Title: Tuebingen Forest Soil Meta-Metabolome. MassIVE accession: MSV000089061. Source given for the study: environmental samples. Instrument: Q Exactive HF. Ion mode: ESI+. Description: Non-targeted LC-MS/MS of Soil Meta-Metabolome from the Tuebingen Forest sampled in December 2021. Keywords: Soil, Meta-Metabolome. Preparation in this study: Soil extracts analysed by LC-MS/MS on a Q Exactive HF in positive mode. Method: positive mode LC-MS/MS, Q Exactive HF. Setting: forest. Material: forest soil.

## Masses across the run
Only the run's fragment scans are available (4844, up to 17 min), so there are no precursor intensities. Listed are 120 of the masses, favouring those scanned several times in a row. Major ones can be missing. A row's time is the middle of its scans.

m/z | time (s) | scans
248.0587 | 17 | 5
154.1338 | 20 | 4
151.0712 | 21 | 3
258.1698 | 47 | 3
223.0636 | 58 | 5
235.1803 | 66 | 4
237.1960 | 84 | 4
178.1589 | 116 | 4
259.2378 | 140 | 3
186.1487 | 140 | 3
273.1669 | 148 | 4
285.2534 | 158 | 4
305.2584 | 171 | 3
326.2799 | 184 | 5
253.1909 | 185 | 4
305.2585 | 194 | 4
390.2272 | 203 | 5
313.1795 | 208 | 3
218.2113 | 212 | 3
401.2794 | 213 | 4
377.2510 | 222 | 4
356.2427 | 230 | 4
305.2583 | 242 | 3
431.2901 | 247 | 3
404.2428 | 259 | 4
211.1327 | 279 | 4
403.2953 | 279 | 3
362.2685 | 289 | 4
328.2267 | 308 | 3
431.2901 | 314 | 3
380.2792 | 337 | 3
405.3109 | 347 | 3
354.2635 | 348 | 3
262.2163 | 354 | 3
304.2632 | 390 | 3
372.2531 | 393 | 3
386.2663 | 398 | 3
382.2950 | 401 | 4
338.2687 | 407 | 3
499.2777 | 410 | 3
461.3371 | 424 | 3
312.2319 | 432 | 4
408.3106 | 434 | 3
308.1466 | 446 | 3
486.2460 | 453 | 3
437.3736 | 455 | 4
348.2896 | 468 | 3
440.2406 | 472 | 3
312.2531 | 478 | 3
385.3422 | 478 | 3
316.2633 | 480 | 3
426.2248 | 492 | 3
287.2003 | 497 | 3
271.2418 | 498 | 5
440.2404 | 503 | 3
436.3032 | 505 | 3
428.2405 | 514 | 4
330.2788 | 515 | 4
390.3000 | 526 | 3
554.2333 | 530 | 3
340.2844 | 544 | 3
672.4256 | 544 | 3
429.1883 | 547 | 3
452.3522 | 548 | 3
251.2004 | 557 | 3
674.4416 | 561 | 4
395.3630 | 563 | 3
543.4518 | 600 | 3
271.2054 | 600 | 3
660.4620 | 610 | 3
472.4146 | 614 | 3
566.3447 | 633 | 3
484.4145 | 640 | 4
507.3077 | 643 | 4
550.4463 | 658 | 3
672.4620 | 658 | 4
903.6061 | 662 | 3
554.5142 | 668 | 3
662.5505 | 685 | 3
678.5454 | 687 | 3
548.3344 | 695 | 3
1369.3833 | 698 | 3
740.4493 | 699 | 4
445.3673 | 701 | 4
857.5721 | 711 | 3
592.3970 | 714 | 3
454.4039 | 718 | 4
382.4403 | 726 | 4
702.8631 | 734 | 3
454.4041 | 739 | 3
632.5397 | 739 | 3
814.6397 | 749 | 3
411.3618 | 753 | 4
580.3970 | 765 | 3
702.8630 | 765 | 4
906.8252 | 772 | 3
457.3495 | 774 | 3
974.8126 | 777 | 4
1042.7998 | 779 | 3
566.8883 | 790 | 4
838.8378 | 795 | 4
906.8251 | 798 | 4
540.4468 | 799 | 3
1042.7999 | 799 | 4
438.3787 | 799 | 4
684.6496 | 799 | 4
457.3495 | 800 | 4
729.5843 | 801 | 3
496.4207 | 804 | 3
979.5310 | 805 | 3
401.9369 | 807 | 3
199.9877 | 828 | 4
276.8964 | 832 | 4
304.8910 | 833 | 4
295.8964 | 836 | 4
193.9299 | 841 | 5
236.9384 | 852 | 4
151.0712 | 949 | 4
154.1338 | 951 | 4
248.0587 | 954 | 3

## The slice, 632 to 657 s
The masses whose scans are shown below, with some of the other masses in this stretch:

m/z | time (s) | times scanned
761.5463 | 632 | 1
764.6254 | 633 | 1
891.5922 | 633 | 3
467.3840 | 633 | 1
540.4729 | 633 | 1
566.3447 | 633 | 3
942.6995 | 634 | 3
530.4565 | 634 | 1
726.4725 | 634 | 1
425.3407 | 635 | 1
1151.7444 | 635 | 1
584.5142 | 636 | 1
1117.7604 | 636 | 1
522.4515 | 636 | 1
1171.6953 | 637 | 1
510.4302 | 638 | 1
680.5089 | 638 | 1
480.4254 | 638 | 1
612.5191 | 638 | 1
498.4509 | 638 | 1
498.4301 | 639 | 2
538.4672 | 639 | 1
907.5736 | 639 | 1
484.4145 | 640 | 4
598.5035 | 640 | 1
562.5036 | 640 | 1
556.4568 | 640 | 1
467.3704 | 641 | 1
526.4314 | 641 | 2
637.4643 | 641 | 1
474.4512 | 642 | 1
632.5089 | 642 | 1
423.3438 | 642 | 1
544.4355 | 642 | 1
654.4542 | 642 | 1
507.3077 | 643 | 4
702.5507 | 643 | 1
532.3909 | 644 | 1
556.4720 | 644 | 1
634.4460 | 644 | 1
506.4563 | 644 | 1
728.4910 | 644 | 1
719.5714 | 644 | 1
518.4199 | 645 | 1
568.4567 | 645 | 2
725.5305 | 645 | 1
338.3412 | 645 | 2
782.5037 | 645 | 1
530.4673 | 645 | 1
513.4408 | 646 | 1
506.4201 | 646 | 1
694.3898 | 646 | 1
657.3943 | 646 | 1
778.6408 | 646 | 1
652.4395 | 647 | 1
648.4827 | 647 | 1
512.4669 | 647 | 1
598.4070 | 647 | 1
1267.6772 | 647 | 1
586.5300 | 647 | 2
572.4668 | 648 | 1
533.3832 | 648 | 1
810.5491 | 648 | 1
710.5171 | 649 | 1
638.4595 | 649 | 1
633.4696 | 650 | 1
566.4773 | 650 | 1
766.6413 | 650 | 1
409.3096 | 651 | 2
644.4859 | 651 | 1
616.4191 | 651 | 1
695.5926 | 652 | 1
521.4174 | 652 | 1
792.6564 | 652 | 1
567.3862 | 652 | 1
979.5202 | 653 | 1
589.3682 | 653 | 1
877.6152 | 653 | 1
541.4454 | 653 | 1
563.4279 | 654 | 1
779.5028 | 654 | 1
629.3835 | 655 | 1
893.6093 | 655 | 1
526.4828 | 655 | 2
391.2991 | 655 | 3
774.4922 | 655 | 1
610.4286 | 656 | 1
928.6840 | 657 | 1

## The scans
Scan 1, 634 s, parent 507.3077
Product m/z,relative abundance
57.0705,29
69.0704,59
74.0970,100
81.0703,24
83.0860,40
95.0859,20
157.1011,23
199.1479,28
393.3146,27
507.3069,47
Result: Fragments with one fitting formula: 157.1011 C12H13+, 95.0859 C7H11+, 83.0860 C6H11+, 81.0703 C6H9+. No formula scored well. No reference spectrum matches.

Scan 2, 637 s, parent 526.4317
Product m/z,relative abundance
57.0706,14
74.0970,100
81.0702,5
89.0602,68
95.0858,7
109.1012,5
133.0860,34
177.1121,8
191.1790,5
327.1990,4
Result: Tentative composition C27H60NO8+.
Peak assignments:
  191.1790 C14H23+
  109.1012 C8H13+
  95.0858 C7H11+
  81.0702 C6H9+
  57.0706 C4H9+

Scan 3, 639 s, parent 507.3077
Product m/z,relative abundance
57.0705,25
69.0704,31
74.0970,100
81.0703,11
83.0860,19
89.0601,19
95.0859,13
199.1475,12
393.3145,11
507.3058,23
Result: Fragments with one fitting formula: 95.0859 C7H11+, 89.0601 C4H9O2+, 83.0860 C6H11+, 81.0703 C6H9+. No formula scored well. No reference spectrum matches.

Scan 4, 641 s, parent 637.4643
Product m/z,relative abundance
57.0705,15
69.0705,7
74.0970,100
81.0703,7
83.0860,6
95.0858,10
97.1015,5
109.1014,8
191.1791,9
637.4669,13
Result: Fragments with one fitting formula: 109.1014 C8H13+, 97.1015 C7H13+, 95.0858 C7H11+, 83.0860 C6H11+, 81.0703 C6H9+. No formula scored well. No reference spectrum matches.

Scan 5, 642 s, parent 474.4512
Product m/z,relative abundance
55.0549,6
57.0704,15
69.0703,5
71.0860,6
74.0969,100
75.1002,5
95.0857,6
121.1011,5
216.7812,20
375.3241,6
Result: Tentative composition C28H60NO4+.
Peak assignments:
  95.0857 C7H11+
  71.0860 C5H11+
  69.0703 C5H9+
  57.0704 C4H9+
  55.0549 C4H7+

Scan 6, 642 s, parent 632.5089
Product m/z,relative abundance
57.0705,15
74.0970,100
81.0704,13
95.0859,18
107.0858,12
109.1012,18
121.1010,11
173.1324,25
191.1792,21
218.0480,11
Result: Fragments with one fitting formula: 109.1012 C8H13+, 107.0858 C8H11+, 95.0859 C7H11+. No formula scored well. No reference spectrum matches.

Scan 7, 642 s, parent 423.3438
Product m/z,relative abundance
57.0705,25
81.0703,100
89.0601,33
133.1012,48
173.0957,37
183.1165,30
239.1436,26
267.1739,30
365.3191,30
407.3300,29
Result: Likely formula C24H48O4 ([M+Na]+, ion C24H48NaO4+). A better scan would help confirm this.
Candidates for C24H48O4 [M+Na]+, with the chance of each:
  2-[2-[2-[(Z)-octadec-9-enoxy]ethoxy]ethoxy]ethanol, CCCCCCCCC=CCCCCCCCCOCCOCCOCCO (0.13)
  none of these (0.87)
Peak assignments:
  81.0703 C6H9+
  57.0705 C4H9+

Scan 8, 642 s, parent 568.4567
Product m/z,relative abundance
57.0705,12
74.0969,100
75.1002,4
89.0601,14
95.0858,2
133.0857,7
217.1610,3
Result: Tentative composition C33H62NO6+. This spectrum alone may not be enough to confirm it.
Peak assignments:
  57.0705 C4H9+

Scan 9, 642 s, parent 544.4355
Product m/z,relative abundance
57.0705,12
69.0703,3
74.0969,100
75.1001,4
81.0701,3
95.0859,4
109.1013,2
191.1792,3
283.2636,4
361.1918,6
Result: The ion is C34H58NO4+.
Peak assignments:
  283.2636 C18H35O2+
  57.0705 C4H9+

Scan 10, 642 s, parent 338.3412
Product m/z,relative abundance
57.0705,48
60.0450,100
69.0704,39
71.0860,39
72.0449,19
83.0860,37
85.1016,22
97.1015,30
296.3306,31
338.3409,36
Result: Likely formula C22H43NO ([M+H]+, ion C22H44NO+).
Candidates for C22H43NO [M+H]+, with the chance of each:
  N-[(E,7R,11R)-3,7,11,15-tetramethylhexadec-2-enyl]acetamide, CC(=O)NCC=C(C)CCCC(C)CCCC(C)CCCC(C)C (0.28)
  CCCCCCCCC=CCCCCCCCCCCNC(C)=O (in silico) (0.08)
  none of these (0.64)
Peak assignments:
  338.3409 C22H44NO+ (precursor)
  296.3306 C20H42N+ (loss of C2H2O)
  97.1015 C7H13+
  85.1016 C6H13+
  83.0860 C6H11+
  72.0449 C3H6NO+
  71.0860 C5H11+
  69.0704 C5H9+
  60.0450 C2H6NO+
  57.0705 C4H9+

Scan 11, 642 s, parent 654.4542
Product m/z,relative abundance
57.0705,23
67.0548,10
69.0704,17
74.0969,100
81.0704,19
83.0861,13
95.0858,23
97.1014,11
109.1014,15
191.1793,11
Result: Fragments with one fitting formula: 109.1014 C8H13+, 97.1014 C7H13+, 95.0858 C7H11+, 81.0704 C6H9+. No formula scored well. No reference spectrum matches.

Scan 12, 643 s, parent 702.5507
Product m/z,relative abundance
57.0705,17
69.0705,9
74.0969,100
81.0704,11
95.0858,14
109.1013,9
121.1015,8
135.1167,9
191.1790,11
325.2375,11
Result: Fragments with one fitting formula: 109.1013 C8H13+, 95.0858 C7H11+, 81.0704 C6H9+. No formula scored well. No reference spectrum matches.

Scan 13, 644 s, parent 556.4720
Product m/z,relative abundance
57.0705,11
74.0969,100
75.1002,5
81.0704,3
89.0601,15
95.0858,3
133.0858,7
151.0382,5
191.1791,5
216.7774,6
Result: Fragments with one fitting formula: 89.0601 C4H9O2+. No formula scored well. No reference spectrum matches.

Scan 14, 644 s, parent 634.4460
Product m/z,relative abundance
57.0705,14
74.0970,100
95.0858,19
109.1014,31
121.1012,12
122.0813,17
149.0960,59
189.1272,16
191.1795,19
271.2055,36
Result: The ion is C40H60NO5+.
Peak assignments:
  271.2055 C19H27O+
  191.1795 C14H23+
  189.1272 C13H17O+
  149.0960 C10H13O+
  109.1014 C8H13+
  95.0858 C7H11+
  57.0705 C4H9+

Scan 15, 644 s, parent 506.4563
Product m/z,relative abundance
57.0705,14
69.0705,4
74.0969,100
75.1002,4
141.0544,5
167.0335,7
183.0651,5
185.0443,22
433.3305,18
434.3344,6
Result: Ranked ion formulas (unconfirmed): C32H60NO3+ 0.71. Assuming C32H60NO3+: assigned product ions: 141.0544 C7H9O3+, 74.0969 C4H12N+, 69.0705 C5H9+, 57.0705 C4H9+. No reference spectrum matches.

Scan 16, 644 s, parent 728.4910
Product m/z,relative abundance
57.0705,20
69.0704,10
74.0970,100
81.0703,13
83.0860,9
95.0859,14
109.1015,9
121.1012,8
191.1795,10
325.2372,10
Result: Fragments with one fitting formula: 109.1015 C8H13+, 95.0859 C7H11+, 83.0860 C6H11+, 81.0703 C6H9+. No formula scored well. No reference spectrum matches.

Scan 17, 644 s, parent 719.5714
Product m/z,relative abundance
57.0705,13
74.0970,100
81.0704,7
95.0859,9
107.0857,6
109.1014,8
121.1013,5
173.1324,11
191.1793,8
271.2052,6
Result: Fragments with one fitting formula: 109.1014 C8H13+, 107.0857 C8H11+, 95.0859 C7H11+, 81.0704 C6H9+. No formula scored well. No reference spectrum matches.

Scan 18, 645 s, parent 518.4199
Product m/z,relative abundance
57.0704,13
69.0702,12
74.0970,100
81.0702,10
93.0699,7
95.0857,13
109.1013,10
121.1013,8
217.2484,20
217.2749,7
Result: Tentative composition C32H56NO4+.
Peak assignments:
  109.1013 C8H13+
  95.0857 C7H11+
  93.0699 C7H9+
  81.0702 C6H9+
  74.0970 C4H12N+
  69.0702 C5H9+
  57.0704 C4H9+

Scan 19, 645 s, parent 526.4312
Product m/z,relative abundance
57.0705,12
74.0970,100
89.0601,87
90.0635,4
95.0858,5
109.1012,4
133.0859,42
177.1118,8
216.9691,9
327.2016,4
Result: Tentative composition C27H60NO8+. Likely class: Organooxygen compounds.
Peak assignments:
  327.2016 C14H31O8+
  109.1012 C8H13+
  95.0858 C7H11+
  57.0705 C4H9+

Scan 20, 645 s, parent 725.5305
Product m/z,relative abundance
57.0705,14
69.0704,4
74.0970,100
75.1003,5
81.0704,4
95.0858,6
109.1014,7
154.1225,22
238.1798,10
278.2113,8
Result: Fragments with one fitting formula: 154.1225 C9H16NO+, 109.1014 C8H13+, 95.0858 C7H11+. No formula scored well. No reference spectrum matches.

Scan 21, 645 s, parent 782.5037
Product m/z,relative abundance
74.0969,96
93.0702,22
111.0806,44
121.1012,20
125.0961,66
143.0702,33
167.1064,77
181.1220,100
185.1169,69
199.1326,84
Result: The ion is C42H72NO12+. Likely class: Macrolides and analogues.
Peak assignments:
  199.1326 C11H19O3+
  185.1169 C10H17O3+
  181.1220 C11H17O2+
  167.1064 C10H15O2+
  143.0702 C7H11O3+
  125.0961 C8H13O+
  111.0806 C7H11O+
  93.0702 C7H9+

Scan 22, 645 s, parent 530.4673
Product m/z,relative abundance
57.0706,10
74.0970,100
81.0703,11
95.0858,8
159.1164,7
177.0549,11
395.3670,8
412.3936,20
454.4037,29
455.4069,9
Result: Fragments with one fitting formula: 95.0858 C7H11+, 81.0703 C6H9+. No formula scored well. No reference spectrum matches.

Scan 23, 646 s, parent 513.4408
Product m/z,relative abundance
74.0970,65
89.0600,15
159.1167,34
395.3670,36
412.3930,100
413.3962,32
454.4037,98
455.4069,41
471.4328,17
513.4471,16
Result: Fragments with one fitting formula: 89.0600 C4H9O2+. No formula scored well. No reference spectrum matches.

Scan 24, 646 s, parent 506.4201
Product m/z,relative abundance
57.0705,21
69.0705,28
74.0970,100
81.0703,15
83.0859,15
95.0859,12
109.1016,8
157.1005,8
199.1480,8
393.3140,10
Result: Tentative composition C31H56NO4+.
Peak assignments:
  199.1480 C15H19+
  157.1005 C12H13+
  109.1016 C8H13+
  95.0859 C7H11+
  83.0859 C6H11+
  81.0703 C6H9+
  69.0705 C5H9+
  57.0705 C4H9+

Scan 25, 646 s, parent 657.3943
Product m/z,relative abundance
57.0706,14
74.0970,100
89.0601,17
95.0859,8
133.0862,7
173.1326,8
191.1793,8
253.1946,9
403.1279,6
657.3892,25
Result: Fragments with one fitting formula: 95.0859 C7H11+, 89.0601 C4H9O2+. No formula scored well. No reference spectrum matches.

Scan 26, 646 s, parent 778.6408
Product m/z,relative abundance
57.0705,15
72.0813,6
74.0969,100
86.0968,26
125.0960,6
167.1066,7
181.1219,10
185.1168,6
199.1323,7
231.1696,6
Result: Fragments with one fitting formula: 125.0960 C8H13O+, 86.0968 C5H12N+, 74.0969 C4H12N+, 72.0813 C4H10N+. No formula scored well. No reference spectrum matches.

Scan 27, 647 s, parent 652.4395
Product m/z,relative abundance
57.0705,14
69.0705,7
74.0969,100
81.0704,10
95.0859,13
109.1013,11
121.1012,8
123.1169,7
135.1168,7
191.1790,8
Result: Fragments with one fitting formula: 109.1013 C8H13+, 95.0859 C7H11+, 81.0704 C6H9+, 74.0969 C4H12N+. Ranked ion formulas (unconfirmed): C34H63NNaO9+ 0.10; C36H62NO9+ 0.08. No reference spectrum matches.

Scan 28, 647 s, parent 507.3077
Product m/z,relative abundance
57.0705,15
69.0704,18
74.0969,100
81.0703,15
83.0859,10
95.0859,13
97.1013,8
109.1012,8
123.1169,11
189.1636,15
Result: Fragments with one fitting formula: 109.1012 C8H13+, 97.1013 C7H13+, 95.0859 C7H11+, 83.0859 C6H11+, 81.0703 C6H9+, 74.0969 C4H12N+. No formula scored well. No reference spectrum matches.

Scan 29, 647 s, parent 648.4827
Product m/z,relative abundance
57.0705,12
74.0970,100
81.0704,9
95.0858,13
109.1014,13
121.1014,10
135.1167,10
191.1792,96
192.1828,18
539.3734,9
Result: Fragments with one fitting formula: 109.1014 C8H13+, 95.0858 C7H11+, 81.0704 C6H9+. No formula scored well. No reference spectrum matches.

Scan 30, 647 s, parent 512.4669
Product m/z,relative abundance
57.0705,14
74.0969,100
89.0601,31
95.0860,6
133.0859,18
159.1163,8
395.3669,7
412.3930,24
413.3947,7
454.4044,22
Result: Tentative composition C31H62NO4+.
Peak assignments:
  412.3930 C29H50N+
  395.3669 C29H47+
  95.0860 C7H11+
  74.0969 C4H12N+
  57.0705 C4H9+

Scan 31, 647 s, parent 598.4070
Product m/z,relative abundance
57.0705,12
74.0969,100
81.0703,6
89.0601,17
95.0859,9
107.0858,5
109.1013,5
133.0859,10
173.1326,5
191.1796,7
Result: Fragments with one fitting formula: 109.1013 C8H13+, 95.0859 C7H11+, 89.0601 C4H9O2+, 81.0703 C6H9+. No formula scored well. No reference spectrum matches.

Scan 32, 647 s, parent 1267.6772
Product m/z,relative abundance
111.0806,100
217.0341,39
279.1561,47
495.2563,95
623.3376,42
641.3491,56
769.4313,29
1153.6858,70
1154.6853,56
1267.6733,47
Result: Fragments with one fitting formula: 111.0806 C7H11O+. No formula scored well. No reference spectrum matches.

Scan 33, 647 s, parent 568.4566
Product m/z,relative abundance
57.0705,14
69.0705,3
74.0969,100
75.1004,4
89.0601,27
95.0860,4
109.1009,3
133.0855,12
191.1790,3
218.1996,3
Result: Tentative composition C33H62NO6+. This spectrum alone may not be enough to confirm it.
Peak assignments:
  57.0705 C4H9+

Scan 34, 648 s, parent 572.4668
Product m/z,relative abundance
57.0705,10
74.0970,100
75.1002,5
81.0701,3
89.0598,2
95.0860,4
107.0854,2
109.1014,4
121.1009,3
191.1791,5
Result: The ion is C36H62NO4+.
Peak assignments:
  191.1791 C14H23+
  95.0860 C7H11+
  57.0705 C4H9+

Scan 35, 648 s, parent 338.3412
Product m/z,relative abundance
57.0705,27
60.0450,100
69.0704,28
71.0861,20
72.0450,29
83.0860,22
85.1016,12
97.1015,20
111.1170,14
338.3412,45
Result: Likely formula C22H43NO ([M+H]+, ion C22H44NO+).
Candidates for C22H43NO [M+H]+, with the chance of each:
  N-[(E,7R,11R)-3,7,11,15-tetramethylhexadec-2-enyl]acetamide, CC(=O)NCC=C(C)CCCC(C)CCCC(C)CCCC(C)C (0.28)
  CCCCCCCCC=CCCCCCCCCCCNC(C)=O (in silico) (0.08)
  none of these (0.64)
Peak assignments:
  338.3412 C22H44NO+ (precursor)
  111.1170 C8H15+
  97.1015 C7H13+
  85.1016 C6H13+
  83.0860 C6H11+
  72.0450 C3H6NO+
  71.0861 C5H11+
  69.0704 C5H9+
  60.0450 C2H6NO+
  57.0705 C4H9+

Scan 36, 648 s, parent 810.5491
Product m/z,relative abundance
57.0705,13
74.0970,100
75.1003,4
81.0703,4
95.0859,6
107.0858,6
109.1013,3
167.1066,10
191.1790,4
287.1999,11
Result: Fragments with one fitting formula: 107.0858 C8H11+, 95.0859 C7H11+. No formula scored well. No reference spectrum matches.

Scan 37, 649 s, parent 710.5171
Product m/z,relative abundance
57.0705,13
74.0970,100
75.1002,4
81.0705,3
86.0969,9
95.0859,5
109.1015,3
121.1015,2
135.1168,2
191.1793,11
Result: Fragments with one fitting formula: 95.0859 C7H11+, 86.0969 C5H12N+. No formula scored well. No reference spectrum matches.

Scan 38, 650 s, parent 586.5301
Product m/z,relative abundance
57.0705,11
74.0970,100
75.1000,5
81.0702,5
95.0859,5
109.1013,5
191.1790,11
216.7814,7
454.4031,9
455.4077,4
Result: Fragments with one fitting formula: 109.1013 C8H13+, 95.0859 C7H11+, 81.0702 C6H9+. No formula scored well. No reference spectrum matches.

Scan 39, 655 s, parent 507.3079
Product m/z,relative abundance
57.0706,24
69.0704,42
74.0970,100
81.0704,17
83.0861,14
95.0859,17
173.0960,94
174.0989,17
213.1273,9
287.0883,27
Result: Fragments with one fitting formula: 95.0859 C7H11+. No formula scored well. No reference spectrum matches.

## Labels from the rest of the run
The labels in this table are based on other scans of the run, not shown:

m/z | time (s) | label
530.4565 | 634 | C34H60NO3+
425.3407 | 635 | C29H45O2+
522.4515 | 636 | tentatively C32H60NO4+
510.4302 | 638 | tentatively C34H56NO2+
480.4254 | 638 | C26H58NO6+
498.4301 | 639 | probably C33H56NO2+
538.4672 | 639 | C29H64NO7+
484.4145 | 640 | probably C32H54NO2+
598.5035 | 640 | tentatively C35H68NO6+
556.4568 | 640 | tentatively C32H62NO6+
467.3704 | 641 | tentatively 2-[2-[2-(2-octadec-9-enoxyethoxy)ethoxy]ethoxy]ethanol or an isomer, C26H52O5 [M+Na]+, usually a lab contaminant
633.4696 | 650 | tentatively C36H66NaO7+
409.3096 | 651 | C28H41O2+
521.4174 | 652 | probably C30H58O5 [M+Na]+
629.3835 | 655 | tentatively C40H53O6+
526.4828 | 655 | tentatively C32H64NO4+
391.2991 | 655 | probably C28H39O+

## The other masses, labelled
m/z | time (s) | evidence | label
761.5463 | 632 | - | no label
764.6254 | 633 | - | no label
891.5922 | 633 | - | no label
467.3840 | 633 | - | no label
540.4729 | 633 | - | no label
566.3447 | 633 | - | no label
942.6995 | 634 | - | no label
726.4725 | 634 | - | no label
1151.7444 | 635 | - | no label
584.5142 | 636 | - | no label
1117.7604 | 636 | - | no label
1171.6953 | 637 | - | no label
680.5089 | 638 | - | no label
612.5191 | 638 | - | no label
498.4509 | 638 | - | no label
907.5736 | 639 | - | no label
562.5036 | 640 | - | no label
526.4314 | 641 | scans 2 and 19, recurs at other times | tentatively C27H60NO8+ (perhaps background, or a peak's tail)
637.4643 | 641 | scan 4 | no label
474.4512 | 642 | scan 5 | tentatively C28H60NO4+
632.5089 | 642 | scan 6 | no label
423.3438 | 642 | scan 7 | probably C24H48O4 [M+Na]+
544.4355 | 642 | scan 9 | C34H58NO4+
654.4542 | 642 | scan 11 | no label
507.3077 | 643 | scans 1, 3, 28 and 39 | no label
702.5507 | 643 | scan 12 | no label
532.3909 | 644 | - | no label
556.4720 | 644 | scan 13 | no label
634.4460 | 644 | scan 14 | C40H60NO5+
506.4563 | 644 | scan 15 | no label
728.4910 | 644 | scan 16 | no label
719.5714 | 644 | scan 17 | no label
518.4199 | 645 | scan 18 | tentatively C32H56NO4+
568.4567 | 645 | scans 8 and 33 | tentatively C33H62NO6+
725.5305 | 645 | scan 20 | no label
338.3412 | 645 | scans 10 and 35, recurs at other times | probably C22H43NO [M+H]+ (perhaps background, or a peak's tail)
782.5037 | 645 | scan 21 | C42H72NO12+
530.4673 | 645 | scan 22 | no label
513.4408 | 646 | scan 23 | no label
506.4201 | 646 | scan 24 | tentatively C31H56NO4+
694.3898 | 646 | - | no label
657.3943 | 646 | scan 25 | no label
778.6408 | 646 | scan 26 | no label
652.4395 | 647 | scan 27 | no label
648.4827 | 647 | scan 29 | no label
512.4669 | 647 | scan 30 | tentatively C31H62NO4+
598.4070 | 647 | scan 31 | no label
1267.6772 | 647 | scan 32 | no label
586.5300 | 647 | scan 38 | no label
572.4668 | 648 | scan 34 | C36H62NO4+
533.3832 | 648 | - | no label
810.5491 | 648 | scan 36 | no label
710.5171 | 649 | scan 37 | no label
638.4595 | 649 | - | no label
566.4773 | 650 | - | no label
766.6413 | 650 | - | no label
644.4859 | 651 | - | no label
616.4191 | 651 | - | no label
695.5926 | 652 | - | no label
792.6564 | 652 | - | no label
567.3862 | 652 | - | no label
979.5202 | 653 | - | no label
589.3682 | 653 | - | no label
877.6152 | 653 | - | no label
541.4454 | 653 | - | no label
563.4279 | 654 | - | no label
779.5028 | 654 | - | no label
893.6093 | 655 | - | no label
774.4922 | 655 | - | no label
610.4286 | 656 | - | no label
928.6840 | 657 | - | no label